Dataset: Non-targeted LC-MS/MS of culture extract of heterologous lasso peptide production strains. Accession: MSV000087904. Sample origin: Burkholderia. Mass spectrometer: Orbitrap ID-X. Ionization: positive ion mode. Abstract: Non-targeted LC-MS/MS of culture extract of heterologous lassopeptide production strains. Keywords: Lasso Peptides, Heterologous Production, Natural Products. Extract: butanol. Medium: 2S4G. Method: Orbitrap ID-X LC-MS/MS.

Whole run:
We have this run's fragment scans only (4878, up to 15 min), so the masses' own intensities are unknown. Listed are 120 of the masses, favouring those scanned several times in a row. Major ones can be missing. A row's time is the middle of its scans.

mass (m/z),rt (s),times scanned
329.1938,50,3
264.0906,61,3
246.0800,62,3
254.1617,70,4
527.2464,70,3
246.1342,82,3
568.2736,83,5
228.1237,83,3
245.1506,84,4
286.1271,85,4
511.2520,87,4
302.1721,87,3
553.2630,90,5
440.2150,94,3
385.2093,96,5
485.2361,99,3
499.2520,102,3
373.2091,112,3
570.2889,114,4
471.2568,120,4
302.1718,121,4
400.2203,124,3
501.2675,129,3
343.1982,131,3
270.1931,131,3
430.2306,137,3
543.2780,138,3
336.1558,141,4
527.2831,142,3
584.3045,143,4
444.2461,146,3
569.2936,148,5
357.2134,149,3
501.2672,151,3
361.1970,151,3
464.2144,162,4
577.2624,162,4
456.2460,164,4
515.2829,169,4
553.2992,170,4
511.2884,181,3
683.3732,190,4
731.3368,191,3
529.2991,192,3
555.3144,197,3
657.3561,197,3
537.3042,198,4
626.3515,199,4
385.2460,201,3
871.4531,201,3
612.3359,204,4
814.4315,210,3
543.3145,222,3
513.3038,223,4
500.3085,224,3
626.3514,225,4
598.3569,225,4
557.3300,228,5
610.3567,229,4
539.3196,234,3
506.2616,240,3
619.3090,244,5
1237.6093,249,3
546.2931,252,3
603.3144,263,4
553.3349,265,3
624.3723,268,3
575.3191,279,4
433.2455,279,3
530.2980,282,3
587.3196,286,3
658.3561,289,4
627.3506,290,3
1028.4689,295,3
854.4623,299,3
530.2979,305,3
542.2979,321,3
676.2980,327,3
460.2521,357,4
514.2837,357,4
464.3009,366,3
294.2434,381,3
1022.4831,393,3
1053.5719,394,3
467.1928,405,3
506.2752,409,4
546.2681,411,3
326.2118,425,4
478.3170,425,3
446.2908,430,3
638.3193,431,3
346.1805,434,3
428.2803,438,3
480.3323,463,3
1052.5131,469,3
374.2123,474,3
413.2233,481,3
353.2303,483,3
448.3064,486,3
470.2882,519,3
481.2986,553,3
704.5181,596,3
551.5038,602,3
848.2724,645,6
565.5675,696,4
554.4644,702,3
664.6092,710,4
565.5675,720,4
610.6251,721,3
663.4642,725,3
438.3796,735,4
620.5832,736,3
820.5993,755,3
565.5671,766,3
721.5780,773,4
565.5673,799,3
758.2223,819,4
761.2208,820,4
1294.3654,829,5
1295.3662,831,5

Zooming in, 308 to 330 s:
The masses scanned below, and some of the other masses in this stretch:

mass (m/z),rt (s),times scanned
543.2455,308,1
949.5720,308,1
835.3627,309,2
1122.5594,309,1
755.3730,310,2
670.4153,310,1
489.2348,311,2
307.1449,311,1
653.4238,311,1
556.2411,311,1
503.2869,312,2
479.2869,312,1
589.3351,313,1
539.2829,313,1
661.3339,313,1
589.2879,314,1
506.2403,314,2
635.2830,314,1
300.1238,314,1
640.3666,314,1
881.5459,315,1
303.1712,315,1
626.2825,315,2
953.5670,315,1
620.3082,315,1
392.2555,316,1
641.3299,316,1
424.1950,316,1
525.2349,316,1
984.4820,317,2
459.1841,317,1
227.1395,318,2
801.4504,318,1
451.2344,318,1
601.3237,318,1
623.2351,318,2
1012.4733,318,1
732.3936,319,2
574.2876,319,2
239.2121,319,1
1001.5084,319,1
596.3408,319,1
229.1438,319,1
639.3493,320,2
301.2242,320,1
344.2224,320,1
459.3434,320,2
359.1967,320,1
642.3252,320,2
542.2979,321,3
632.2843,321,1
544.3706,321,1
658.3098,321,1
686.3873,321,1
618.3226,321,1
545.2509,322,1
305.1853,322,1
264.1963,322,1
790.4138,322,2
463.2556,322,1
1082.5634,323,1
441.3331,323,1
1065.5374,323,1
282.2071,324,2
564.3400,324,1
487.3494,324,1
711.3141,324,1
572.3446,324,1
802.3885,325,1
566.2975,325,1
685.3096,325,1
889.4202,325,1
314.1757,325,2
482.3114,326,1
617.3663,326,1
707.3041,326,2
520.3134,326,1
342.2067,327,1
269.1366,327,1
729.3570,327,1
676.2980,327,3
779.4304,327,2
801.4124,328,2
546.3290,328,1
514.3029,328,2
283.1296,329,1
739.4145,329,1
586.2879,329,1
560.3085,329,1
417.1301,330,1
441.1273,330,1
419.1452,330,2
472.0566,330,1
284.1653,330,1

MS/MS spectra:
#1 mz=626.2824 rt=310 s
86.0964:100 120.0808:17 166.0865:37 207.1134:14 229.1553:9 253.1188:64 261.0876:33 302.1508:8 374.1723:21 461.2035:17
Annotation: Likely formula C31H39N5O9 ([M+H]+, ion C31H40N5O9+).
Annotated peaks:
461.2035 C22H29N4O7+
374.1723 C19H24N3O5+
302.1508 C16H20N3O3+
261.0876 C13H13N2O4+
253.1188 C12H17N2O4+
229.1553 C11H21N2O3+
207.1134 C11H15N2O2+
166.0865 C9H12NO2+
120.0808 C8H10N+
86.0964 C5H12N+

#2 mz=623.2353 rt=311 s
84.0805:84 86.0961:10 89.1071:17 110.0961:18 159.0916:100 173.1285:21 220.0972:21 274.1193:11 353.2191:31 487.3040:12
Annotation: By mass alone: 173.1285 C8H17N2O2+, 159.0916 C10H11N2+, 110.0961 C7H12N+, 89.1071 C4H13N2+, 86.0961 C5H12N+, 84.0805 C5H10N+.

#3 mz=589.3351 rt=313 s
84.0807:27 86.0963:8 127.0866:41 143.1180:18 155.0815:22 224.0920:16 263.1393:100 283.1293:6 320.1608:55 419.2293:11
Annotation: Ion formula probably C29H45N6O7+. This ion alone may not settle the call.
Annotated peaks:
419.2293 C21H31N4O5+
320.1608 C16H22N3O4+
263.1393 C14H19N2O3+
224.0920 C11H14NO4+
155.0815 C7H11N2O2+
143.1180 C7H15N2O+
127.0866 C6H11N2O+
86.0963 C5H12N+
84.0807 C5H10N+

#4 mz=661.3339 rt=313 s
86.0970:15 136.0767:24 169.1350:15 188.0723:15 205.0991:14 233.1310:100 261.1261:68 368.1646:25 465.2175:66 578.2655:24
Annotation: Ion formula probably C35H45N6O7+. This ion alone may not settle the call.
Annotated peaks:
465.2175 C30H29N2O3+
368.1646 C25H22NO2+
261.1261 C17H15N3+•
136.0767 C8H10NO+
86.0970 C5H12N+

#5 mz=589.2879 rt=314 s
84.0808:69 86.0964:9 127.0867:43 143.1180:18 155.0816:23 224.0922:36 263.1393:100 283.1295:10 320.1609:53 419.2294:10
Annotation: By mass alone: 155.0816 C7H11N2O2+, 143.1180 C7H15N2O+, 127.0867 C6H11N2O+, 86.0964 C5H12N+, 84.0808 C5H10N+. Candidate ion formulas, none certain: C29H41N4O9+ 0.10.

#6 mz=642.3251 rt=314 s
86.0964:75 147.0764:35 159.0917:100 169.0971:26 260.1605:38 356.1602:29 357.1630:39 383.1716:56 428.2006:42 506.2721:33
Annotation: Ion formula probably C31H44N7O8+.
Annotated peaks:
506.2721 C23H36N7O6+
428.2006 C17H28N6O7+•
356.1602 C19H22N3O4+
260.1605 C11H22N3O4+
169.0971 C8H13N2O2+
159.0917 C10H11N2+
147.0764 C5H11N2O3+
86.0964 C5H12N+

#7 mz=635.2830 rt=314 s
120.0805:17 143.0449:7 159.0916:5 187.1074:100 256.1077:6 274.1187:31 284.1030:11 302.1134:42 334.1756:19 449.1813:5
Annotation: By mass alone: 159.0916 C10H11N2+, 143.0449 C5H7N2O3+, 120.0805 C8H10N+.

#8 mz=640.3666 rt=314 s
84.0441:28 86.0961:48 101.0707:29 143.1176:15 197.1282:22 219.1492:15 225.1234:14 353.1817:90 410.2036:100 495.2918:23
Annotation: By mass alone: 101.0707 C4H9N2O+, 86.0961 C5H12N+, 84.0441 C4H6NO+.

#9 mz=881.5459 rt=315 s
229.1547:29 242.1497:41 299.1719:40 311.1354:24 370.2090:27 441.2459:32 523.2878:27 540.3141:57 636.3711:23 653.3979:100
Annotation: Unassigned.

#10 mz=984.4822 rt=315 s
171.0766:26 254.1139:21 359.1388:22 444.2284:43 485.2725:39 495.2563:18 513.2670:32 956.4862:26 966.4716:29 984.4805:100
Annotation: Mass differences fit H2O to 966.4716, CO to 956.4862. By mass alone: 171.0766 C7H11N2O3+.

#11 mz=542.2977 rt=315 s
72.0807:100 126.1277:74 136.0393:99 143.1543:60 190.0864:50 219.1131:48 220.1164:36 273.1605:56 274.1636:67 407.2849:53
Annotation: Likely formula C28H39N5O6 ([M+H]+, ion C28H40N5O6+). This scan alone may not settle the call.
Annotated peaks:
273.1605 C16H21N2O2+
219.1131 C12H15N2O2+
190.0864 C11H12NO2+
143.1543 C8H19N2+
136.0393 C7H6NO2+
126.1277 C8H16N+
72.0807 C4H10N+

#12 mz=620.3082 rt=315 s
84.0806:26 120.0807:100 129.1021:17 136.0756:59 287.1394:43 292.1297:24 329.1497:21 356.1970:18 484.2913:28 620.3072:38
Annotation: Likely formula C33H41N5O7 ([M+H]+, ion C33H42N5O7+).
Annotated peaks:
620.3072 precursor
484.2913 C26H38N5O4+
356.1970 C20H26N3O3+
329.1497 C18H21N2O4+
292.1297 C14H18N3O4+
287.1394 C16H19N2O3+
136.0756 C8H10NO+
129.1021 C6H13N2O+
120.0807 C8H10N+
84.0806 C5H10N+

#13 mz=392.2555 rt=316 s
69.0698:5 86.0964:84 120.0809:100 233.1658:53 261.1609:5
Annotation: Tentatively Phe-Leu-Ile, CCC(C)C(NC(=O)C(CC(C)C)NC(=O)C(N)Cc1ccccc1)C(=O)O or a related isomer (C21H33N3O4, [M+H]+). Likely class: Polypeptides.
Annotated peaks:
261.1609 C15H21N2O2+
233.1658 C14H21N2O+
120.0809 C8H10N+
86.0964 C5H12N+
69.0698 C5H9+

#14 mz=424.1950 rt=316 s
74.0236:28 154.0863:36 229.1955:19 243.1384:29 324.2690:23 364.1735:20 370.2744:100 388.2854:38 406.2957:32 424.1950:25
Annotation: Composition C19H31NNaO8+; not identified further. This ion alone may not settle the call.
Annotated peaks:
424.1950 precursor
364.1735 C17H27NNaO6+
243.1384 C16H19O2+
229.1955 C17H25+
154.0863 C8H12NO2+
74.0236 C2H4NO2+

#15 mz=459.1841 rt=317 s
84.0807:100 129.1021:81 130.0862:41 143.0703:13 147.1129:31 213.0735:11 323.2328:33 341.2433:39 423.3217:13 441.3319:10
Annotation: By mass alone: 147.1129 C6H15N2O2+, 143.0703 C7H11O3+, 130.0862 C6H12NO2+, 129.1021 C6H13N2O+, 84.0807 C5H10N+.

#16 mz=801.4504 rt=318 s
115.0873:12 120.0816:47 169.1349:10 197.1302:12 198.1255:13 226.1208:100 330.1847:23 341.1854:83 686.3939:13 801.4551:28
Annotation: Ion formula probably C39H61N8O10+. This ion alone may not settle the call.
Annotated peaks:
801.4551 precursor
686.3939 C30H54N8O10+•
341.1854 C20H25N2O3+
330.1847 C23H24NO+
120.0816 C8H10N+
115.0873 C5H11N2O+

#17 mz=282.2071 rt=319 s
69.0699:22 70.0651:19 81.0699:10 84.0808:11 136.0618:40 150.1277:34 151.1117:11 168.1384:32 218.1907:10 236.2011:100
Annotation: Likely formula C16H27NO3 ([M+H]+, ion C16H28NO3+).
Annotated peaks:
236.2011 C15H26NO+
218.1907 C15H24N+
168.1384 C10H18NO+
151.1117 C10H15O+
150.1277 C10H16N+
84.0808 C5H10N+
81.0699 C6H9+
70.0651 C4H8N+
69.0699 C5H9+

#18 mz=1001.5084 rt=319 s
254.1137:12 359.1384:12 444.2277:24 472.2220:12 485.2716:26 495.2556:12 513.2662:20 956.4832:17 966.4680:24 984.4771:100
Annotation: Mass differences fit H2O + NH3 to 966.4680, CH3NO to 956.4832.

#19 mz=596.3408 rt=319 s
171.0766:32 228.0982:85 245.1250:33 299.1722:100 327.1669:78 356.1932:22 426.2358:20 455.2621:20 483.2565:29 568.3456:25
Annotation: Likely formula C27H45N7O8 ([M+H]+, ion C27H46N7O8+). Likely class: Carboxylic acids and derivatives.
Annotated peaks:
568.3456 C26H46N7O7+
483.2565 C21H35N6O7+
455.2621 C20H35N6O6+
426.2358 C19H32N5O6+
356.1932 C15H26N5O5+
327.1669 C14H23N4O5+
299.1722 C13H23N4O4+
245.1250 C9H17N4O4+
228.0982 C9H14N3O4+
171.0766 C7H11N2O3+

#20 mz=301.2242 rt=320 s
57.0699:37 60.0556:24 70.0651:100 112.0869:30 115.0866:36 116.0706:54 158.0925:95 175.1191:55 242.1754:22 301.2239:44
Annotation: C14H28N4O3, [M+H]+, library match (level 2). SMILES CCCCCCCC(=O)NC(CCCN=C(N)N)C(=O)O.
Annotated peaks:
301.2239 precursor
242.1754 C13H24NO3+ (piece *CCCC(NC(=O)CCCCCCC)C(=O)O)
175.1191 C6H15N4O2+ (piece *NC(CCCN=C(N)N)C(=O)O)
158.0925 C6H12N3O2+ (piece *C(CCCN=C(N)N)C(=O)O)
116.0706 C5H10NO2+
115.0866 C5H11N2O+
112.0869 C5H10N3+
70.0651 C4H8N+
57.0699 C4H9+ (piece *CCCC)

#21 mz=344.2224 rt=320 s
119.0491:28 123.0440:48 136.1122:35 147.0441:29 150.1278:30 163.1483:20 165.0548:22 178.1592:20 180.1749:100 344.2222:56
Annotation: Likely formula C21H29NO3 ([M+H]+, ion C21H30NO3+). Likely class: Carboxylic acids and derivatives.
Annotated peaks:
344.2222 precursor
180.1749 C12H22N+
178.1592 C12H20N+
165.0548 C9H9O3+
163.1483 C12H19+
150.1278 C10H16N+
147.0441 C9H7O2+
136.1122 C9H14N+
123.0440 C7H7O2+
119.0491 C8H7O+

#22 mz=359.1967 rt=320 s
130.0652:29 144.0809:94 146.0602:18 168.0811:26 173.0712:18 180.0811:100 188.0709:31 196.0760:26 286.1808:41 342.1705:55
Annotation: Composition C20H27N2O4+; not identified further.
Annotated peaks:
342.1705 C20H24NO4+
286.1808 C18H24NO2+
196.0760 C13H10NO+
188.0709 C11H10NO2+
180.0811 C13H10N+
173.0712 C10H9N2O+
168.0811 C12H10N+
146.0602 C9H8NO+
144.0809 C10H10N+
130.0652 C9H8N+

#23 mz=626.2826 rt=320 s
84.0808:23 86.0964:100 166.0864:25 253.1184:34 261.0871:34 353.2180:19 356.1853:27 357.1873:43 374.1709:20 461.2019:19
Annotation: Likely formula C31H39N5O9 ([M+H]+, ion C31H40N5O9+).
Annotated peaks:
461.2019 C22H29N4O7+
374.1709 C19H24N3O5+
357.1873 C13H29N2O9+
356.1853 C21H26NO4+
261.0871 C13H13N2O4+
253.1184 C12H17N2O4+
166.0864 C9H12NO2+
86.0964 C5H12N+
84.0808 C5H10N+

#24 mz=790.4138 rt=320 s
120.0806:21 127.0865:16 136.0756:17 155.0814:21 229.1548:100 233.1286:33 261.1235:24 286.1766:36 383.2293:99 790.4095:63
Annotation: Likely CCC(C)C(NC(=O)C1CCCN1C(=O)CNC(=O)C1CCCN1C(=O)C(Cc1ccccc1)NC(=O)C1CCCN1C(=O)C(N)Cc1ccc(O)cc1)C(=O)O or a close isomer (C41H55N7O9, [M+H]+).
Annotated peaks:
790.4095 precursor
261.1235 C14H17N2O3+
233.1286 C13H17N2O2+
229.1548 C11H21N2O3+
155.0814 C7H11N2O2+
136.0756 C8H10NO+
127.0865 C6H11N2O+
120.0806 C8H10N+

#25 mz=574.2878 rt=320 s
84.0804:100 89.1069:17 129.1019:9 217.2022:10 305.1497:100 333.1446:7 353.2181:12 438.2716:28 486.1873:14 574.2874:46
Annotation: Ion formula probably C28H40N5O8+.
Annotated peaks:
574.2874 precursor
486.1873 C24H28N3O8+
438.2716 C21H36N5O5+
333.1446 C17H21N2O5+
305.1497 C16H21N2O4+
217.2022 C10H25N4O+
129.1019 C6H13N2O+
89.1069 C4H13N2+
84.0804 C5H10N+

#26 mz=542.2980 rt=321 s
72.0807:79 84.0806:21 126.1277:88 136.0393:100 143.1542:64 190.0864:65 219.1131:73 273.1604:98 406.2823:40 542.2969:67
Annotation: Likely formula C28H39N5O6 ([M+H]+, ion C28H40N5O6+). Likely class: Benzene and substituted derivatives.
Annotated peaks:
542.2969 precursor
406.2823 C21H36N5O3+
273.1604 C16H21N2O2+
219.1131 C12H15N2O2+
190.0864 C11H12NO2+
143.1542 C8H19N2+
136.0393 C7H6NO2+
126.1277 C8H16N+
84.0806 C5H10N+
72.0807 C4H10N+

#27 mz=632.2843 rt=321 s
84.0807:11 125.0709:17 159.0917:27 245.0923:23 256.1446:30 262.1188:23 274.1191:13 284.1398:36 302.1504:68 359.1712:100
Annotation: Likely formula C32H37N7O7 ([M+H]+, ion C32H38N7O7+).
Annotated peaks:
359.1712 C18H23N4O4+
302.1504 C16H20N3O3+
284.1398 C16H18N3O2+
274.1191 C14H16N3O3+
262.1188 C13H16N3O3+
256.1446 C15H18N3O+
245.0923 C13H13N2O3+
159.0917 C10H11N2+
125.0709 C6H9N2O+
84.0807 C5H10N+

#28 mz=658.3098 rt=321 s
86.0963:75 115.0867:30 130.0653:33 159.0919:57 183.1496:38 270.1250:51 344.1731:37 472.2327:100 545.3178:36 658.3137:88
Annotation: Likely formula C33H39N9O6 ([M+H]+, ion C33H40N9O6+). Likely class: Polypeptides.
Candidates for C33H39N9O6 [M+H]+, with the chance of each:
N=C(N)NCCCC(NC(=O)C(Cc1c[nH]c2ccccc12)NC(=O)C1CCC(=O)N1)C(=O)NC(Cc1c[nH]c2ccccc12)C(=O)O (in silico): 18%
none of these: 82%
Annotated peaks:
658.3137 precursor
183.1496 C10H19N2O+
159.0919 C10H11N2+
130.0653 C9H8N+
115.0867 C5H11N2O+
86.0963 C5H12N+

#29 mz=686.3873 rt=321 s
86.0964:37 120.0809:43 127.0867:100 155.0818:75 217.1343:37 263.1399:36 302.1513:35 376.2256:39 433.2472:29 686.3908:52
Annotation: By mass alone: 155.0818 C7H11N2O2+, 127.0867 C6H11N2O+, 120.0809 C8H10N+, 86.0964 C5H12N+. Candidate ion formulas, none certain: C33H56N3O12+ 0.14.

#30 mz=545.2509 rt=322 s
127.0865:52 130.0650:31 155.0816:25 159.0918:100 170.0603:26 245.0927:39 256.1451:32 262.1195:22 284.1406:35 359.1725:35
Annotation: Likely formula C29H32N6O5 ([M+H]+, ion C29H33N6O5+). Likely class: Polypeptides.
Candidates for C29H32N6O5 [M+H]+, with the chance of each:
NC(Cc1c[nH]c2ccccc12)C(=O)N1CCCC1C(=O)NC(Cc1c[nH]c2ccccc12)C(=O)NCC(=O)O (in silico): 18%
none of these: 82%
Annotated peaks:
359.1725 C18H23N4O4+
262.1195 C13H16N3O3+
256.1451 C15H18N3O+
245.0927 C13H13N2O3+
170.0603 C11H8NO+
159.0918 C10H11N2+
155.0816 C7H11N2O2+
130.0650 C9H8N+
127.0865 C6H11N2O+

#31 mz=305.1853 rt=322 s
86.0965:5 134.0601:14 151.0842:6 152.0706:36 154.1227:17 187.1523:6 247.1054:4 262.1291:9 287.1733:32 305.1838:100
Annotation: Mass differences fit H2O to 287.1733. By mass alone: 154.1227 C9H16NO+, 152.0706 C8H10NO2+, 86.0965 C5H12N+.

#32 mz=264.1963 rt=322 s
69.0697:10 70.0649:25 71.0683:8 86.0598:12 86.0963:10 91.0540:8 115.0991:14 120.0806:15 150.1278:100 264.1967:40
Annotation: Composition C16H26NO2+; not identified further.
Annotated peaks:
264.1967 precursor
150.1278 C10H16N+
120.0806 C8H10N+
91.0540 C7H7+
86.0963 C5H12N+
86.0598 C4H8NO+
70.0649 C4H8N+
69.0697 C5H9+

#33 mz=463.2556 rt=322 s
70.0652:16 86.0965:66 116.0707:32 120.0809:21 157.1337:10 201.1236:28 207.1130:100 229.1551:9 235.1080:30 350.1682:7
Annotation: Likely formula C23H34N4O6 ([M+H]+, ion C23H35N4O6+). Likely class: Polypeptides.
Candidates for C23H34N4O6 [M+H]+, with the chance of each:
CCC(C)C(NC(=O)C(Cc1ccccc1)NC(=O)C(N)CO)C(=O)N1CCCC1C(=O)O (in silico): 7%
CC(C)CC(NC(=O)C(Cc1ccccc1)NC(=O)C(N)CO)C(=O)N1CCCC1C(=O)O (in silico): 7%
none of these: 86%
Annotated peaks:
235.1080 C12H15N2O3+
229.1551 C11H21N2O3+
207.1130 C11H15N2O2+
201.1236 C9H17N2O3+
157.1337 C8H17N2O+
120.0809 C8H10N+
116.0707 C5H10NO2+
86.0965 C5H12N+
70.0652 C4H8N+

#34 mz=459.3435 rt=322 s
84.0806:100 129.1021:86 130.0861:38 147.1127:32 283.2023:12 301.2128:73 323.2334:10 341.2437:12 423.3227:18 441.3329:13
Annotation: Likely formula C24H46N2O6 ([M+H]+, ion C24H47N2O6+).
Annotated peaks:
441.3329 C24H45N2O5+
423.3227 C24H43N2O4+
341.2437 C18H33N2O4+
301.2128 C15H29N2O4+
283.2023 C15H27N2O3+
147.1127 C6H15N2O2+
130.0861 C6H12NO2+
129.1021 C6H13N2O+
84.0806 C5H10N+

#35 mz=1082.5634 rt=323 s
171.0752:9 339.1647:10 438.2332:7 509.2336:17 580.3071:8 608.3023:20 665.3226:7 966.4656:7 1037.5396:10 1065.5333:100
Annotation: Ion formula probably C55H76N11O12+. This ion alone may not settle the call.

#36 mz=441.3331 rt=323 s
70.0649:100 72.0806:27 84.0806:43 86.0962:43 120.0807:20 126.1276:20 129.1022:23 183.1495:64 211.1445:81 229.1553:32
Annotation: Ion formula probably C24H45N2O5+.
Annotated peaks:
229.1553 C11H21N2O3+
211.1445 C11H19N2O2+
183.1495 C10H19N2O+
129.1022 C6H13N2O+
126.1276 C8H16N+
120.0807 C8H10N+
86.0962 C5H12N+
84.0806 C5H10N+
72.0806 C4H10N+
70.0649 C4H8N+

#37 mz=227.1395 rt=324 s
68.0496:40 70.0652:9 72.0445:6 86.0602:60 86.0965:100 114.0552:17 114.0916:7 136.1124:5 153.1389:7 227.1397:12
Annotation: [M+H]+ of C11H18N2O3. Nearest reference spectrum cyclo(L-Leu-L-4-Hyp), C1(=O)C(CC(C)C)NC(=O)C2CC(O)CN12; the fit is partial, so an isomer is as likely. Compound class: Organic acids and derivatives / Carboxylic acids and derivatives.
Annotated peaks:
227.1397 precursor
153.1389 C9H17N2+
136.1124 C9H14N+
114.0916 C6H12NO+
114.0552 C5H8NO2+
86.0965 C5H12N+
86.0602 C4H8NO+
72.0445 C3H6NO+
70.0652 C4H8N+
68.0496 C4H6N+

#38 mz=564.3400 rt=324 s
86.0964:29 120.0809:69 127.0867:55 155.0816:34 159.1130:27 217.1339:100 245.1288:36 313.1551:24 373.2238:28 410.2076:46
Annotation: Likely formula C28H45N5O7 ([M+H]+, ion C28H46N5O7+).
Annotated peaks:
410.2076 C25H30O5+•
313.1551 C18H21N2O3+
245.1288 C14H17N2O2+
217.1339 C13H17N2O+
159.1130 C7H15N2O2+
155.0816 C7H11N2O2+
127.0867 C6H11N2O+
120.0809 C8H10N+
86.0964 C5H12N+

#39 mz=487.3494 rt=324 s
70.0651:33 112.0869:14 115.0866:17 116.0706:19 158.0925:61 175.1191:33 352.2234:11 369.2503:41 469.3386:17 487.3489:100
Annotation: Likely formula C24H46N4O6 ([M+H]+, ion C24H47N4O6+). Likely class: Carboxylic acids and derivatives.
Annotated peaks:
487.3489 precursor
469.3386 C24H45N4O5+
369.2503 C18H33N4O4+
352.2234 C20H32O5+•
175.1191 C6H15N4O2+
158.0925 C6H12N3O2+
116.0706 C5H10NO2+
115.0866 C5H11N2O+
112.0869 C5H10N3+
70.0651 C4H8N+

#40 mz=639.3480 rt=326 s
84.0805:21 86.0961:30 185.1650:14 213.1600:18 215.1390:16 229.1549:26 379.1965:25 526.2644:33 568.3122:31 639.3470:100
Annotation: Likely formula C31H48N6O7 ([M+Na]+, ion C31H48N6NaO7+). Likely class: Polypeptides. This ion alone may not settle the call.
Annotated peaks:
639.3470 precursor
229.1549 C11H21N2O3+
215.1390 C10H19N2O3+
213.1600 C11H21N2O2+
185.1650 C10H21N2O+
86.0961 C5H12N+
84.0805 C5H10N+

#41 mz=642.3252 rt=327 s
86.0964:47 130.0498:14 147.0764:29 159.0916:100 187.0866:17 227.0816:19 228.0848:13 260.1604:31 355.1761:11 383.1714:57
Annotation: Likely formula C31H43N7O8 ([M+H]+, ion C31H44N7O8+).
Annotated peaks:
260.1604 C11H22N3O4+
227.0816 C13H11N2O2+
187.0866 C11H11N2O+
159.0916 C10H11N2+
147.0764 C5H11N2O3+
130.0498 C5H8NO3+
86.0964 C5H12N+

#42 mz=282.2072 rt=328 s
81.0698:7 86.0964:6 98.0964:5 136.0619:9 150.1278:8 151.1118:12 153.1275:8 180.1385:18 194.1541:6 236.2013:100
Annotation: Likely formula C16H27NO3 ([M+H]+, ion C16H28NO3+).
Annotated peaks:
236.2013 C15H26NO+
194.1541 C12H20NO+
180.1385 C11H18NO+
153.1275 C10H17O+
151.1118 C10H15O+
150.1278 C10H16N+
98.0964 C6H12N+
86.0964 C5H12N+
81.0698 C6H9+

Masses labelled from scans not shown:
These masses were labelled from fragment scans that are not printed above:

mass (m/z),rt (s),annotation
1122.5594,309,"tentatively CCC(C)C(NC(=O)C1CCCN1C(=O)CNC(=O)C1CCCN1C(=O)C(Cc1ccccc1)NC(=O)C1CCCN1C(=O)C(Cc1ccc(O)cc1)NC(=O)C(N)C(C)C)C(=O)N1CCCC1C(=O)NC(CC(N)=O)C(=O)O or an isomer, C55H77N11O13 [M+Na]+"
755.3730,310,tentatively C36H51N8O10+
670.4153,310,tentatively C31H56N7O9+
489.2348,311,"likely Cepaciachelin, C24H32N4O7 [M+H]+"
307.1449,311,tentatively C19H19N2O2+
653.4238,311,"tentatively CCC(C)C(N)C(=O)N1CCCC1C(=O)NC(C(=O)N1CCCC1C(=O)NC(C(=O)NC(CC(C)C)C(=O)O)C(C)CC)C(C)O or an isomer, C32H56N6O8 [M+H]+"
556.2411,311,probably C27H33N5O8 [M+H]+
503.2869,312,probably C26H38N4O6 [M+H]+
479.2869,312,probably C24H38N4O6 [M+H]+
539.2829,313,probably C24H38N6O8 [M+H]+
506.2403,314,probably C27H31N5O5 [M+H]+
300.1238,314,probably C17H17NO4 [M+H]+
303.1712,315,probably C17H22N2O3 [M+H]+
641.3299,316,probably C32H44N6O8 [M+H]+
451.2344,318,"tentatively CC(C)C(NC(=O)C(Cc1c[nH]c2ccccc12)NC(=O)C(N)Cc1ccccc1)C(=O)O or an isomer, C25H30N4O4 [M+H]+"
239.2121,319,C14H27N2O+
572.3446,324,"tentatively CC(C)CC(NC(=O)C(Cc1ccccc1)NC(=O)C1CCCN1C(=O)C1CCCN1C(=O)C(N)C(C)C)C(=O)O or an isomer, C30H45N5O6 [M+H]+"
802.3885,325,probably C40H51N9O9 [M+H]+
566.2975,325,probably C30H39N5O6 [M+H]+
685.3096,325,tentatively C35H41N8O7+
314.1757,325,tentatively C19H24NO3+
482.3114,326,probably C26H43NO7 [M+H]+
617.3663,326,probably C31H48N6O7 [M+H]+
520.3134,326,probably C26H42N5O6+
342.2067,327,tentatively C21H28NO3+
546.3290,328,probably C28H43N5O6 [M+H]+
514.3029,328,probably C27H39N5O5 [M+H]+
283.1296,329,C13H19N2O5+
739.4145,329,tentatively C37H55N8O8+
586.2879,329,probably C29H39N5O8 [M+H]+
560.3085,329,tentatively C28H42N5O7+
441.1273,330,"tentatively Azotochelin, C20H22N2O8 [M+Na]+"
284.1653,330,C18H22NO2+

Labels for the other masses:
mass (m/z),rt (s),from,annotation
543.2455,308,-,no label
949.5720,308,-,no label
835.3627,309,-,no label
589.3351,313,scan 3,tentatively C29H45N6O7+
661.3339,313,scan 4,tentatively C35H45N6O7+
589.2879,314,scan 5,no label
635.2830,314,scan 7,no label
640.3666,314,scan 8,no label
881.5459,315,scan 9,no label
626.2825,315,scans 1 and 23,probably C31H39N5O9 [M+H]+
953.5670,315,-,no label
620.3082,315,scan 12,probably C33H41N5O7 [M+H]+
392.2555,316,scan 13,"tentatively Phe-Leu-Ile or an isomer, C21H33N3O4 [M+H]+"
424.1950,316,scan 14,probably C19H31NNaO8+
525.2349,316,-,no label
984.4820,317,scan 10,no label
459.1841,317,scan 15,no label
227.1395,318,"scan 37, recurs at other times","tentatively cyclo(L-Leu-L-4-Hyp) or an isomer, C11H18N2O3 [M+H]+ (perhaps background, or a peak's tail)"
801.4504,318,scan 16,tentatively C39H61N8O10+
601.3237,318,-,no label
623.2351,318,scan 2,no label
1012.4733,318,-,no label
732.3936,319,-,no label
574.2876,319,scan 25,tentatively C28H40N5O8+
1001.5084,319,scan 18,no label
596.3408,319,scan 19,probably C27H45N7O8 [M+H]+
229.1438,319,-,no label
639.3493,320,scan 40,probably C31H48N6O7 [M+Na]+
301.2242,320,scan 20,"putatively CCCCCCCC(=O)NC(CCCN=C(N)N)C(=O)O, C14H28N4O3 [M+H]+"
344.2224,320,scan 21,probably C21H29NO3 [M+H]+
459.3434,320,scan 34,probably C24H46N2O6 [M+H]+
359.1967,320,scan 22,C20H27N2O4+
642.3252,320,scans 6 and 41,probably C31H43N7O8 [M+H]+
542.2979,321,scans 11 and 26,probably C28H39N5O6 [M+H]+
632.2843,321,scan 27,probably C32H37N7O7 [M+H]+
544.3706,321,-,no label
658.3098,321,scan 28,probably C33H39N9O6 [M+H]+
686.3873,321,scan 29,no label
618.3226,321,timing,probably [M+Na]+ of the molecule that gives 596.3408 (C27H45N7O8)
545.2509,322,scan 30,probably C29H32N6O5 [M+H]+
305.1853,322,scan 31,no label
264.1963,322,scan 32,C16H26NO2+
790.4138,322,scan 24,"likely CCC(C)C(NC(=O)C1CCCN1C(=O)CNC(=O)C1CCCN1C(=O)C(Cc1ccccc1)NC(=O)C1CCCN1C(=O)C(N)Cc1ccc(O)cc1)C(=O)O or an isomer, C41H55N7O9 [M+H]+"
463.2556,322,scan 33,probably C23H34N4O6 [M+H]+
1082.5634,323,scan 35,tentatively C55H76N11O12+
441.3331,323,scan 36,tentatively C24H45N2O5+
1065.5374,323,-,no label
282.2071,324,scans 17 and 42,probably C16H27NO3 [M+H]+
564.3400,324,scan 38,probably C28H45N5O7 [M+H]+
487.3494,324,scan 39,probably C24H46N4O6 [M+H]+
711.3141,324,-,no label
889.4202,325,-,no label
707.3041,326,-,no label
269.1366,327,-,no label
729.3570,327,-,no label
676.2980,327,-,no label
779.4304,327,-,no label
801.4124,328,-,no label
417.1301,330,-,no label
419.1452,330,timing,probably [M+H]+ of the molecule that gives 441.1273 (tentatively Azotochelin)
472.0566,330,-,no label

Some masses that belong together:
- At 319 s, 2 masses probably come from one molecule, C27H45N7O8: 596.3408 [M+H]+ and 618.3226 [M+Na]+.
- At 330 s, 2 masses probably come from one molecule, tentatively Azotochelin (C20H22N2O8): 441.1273 [M+Na]+ and 419.1452 [M+H]+.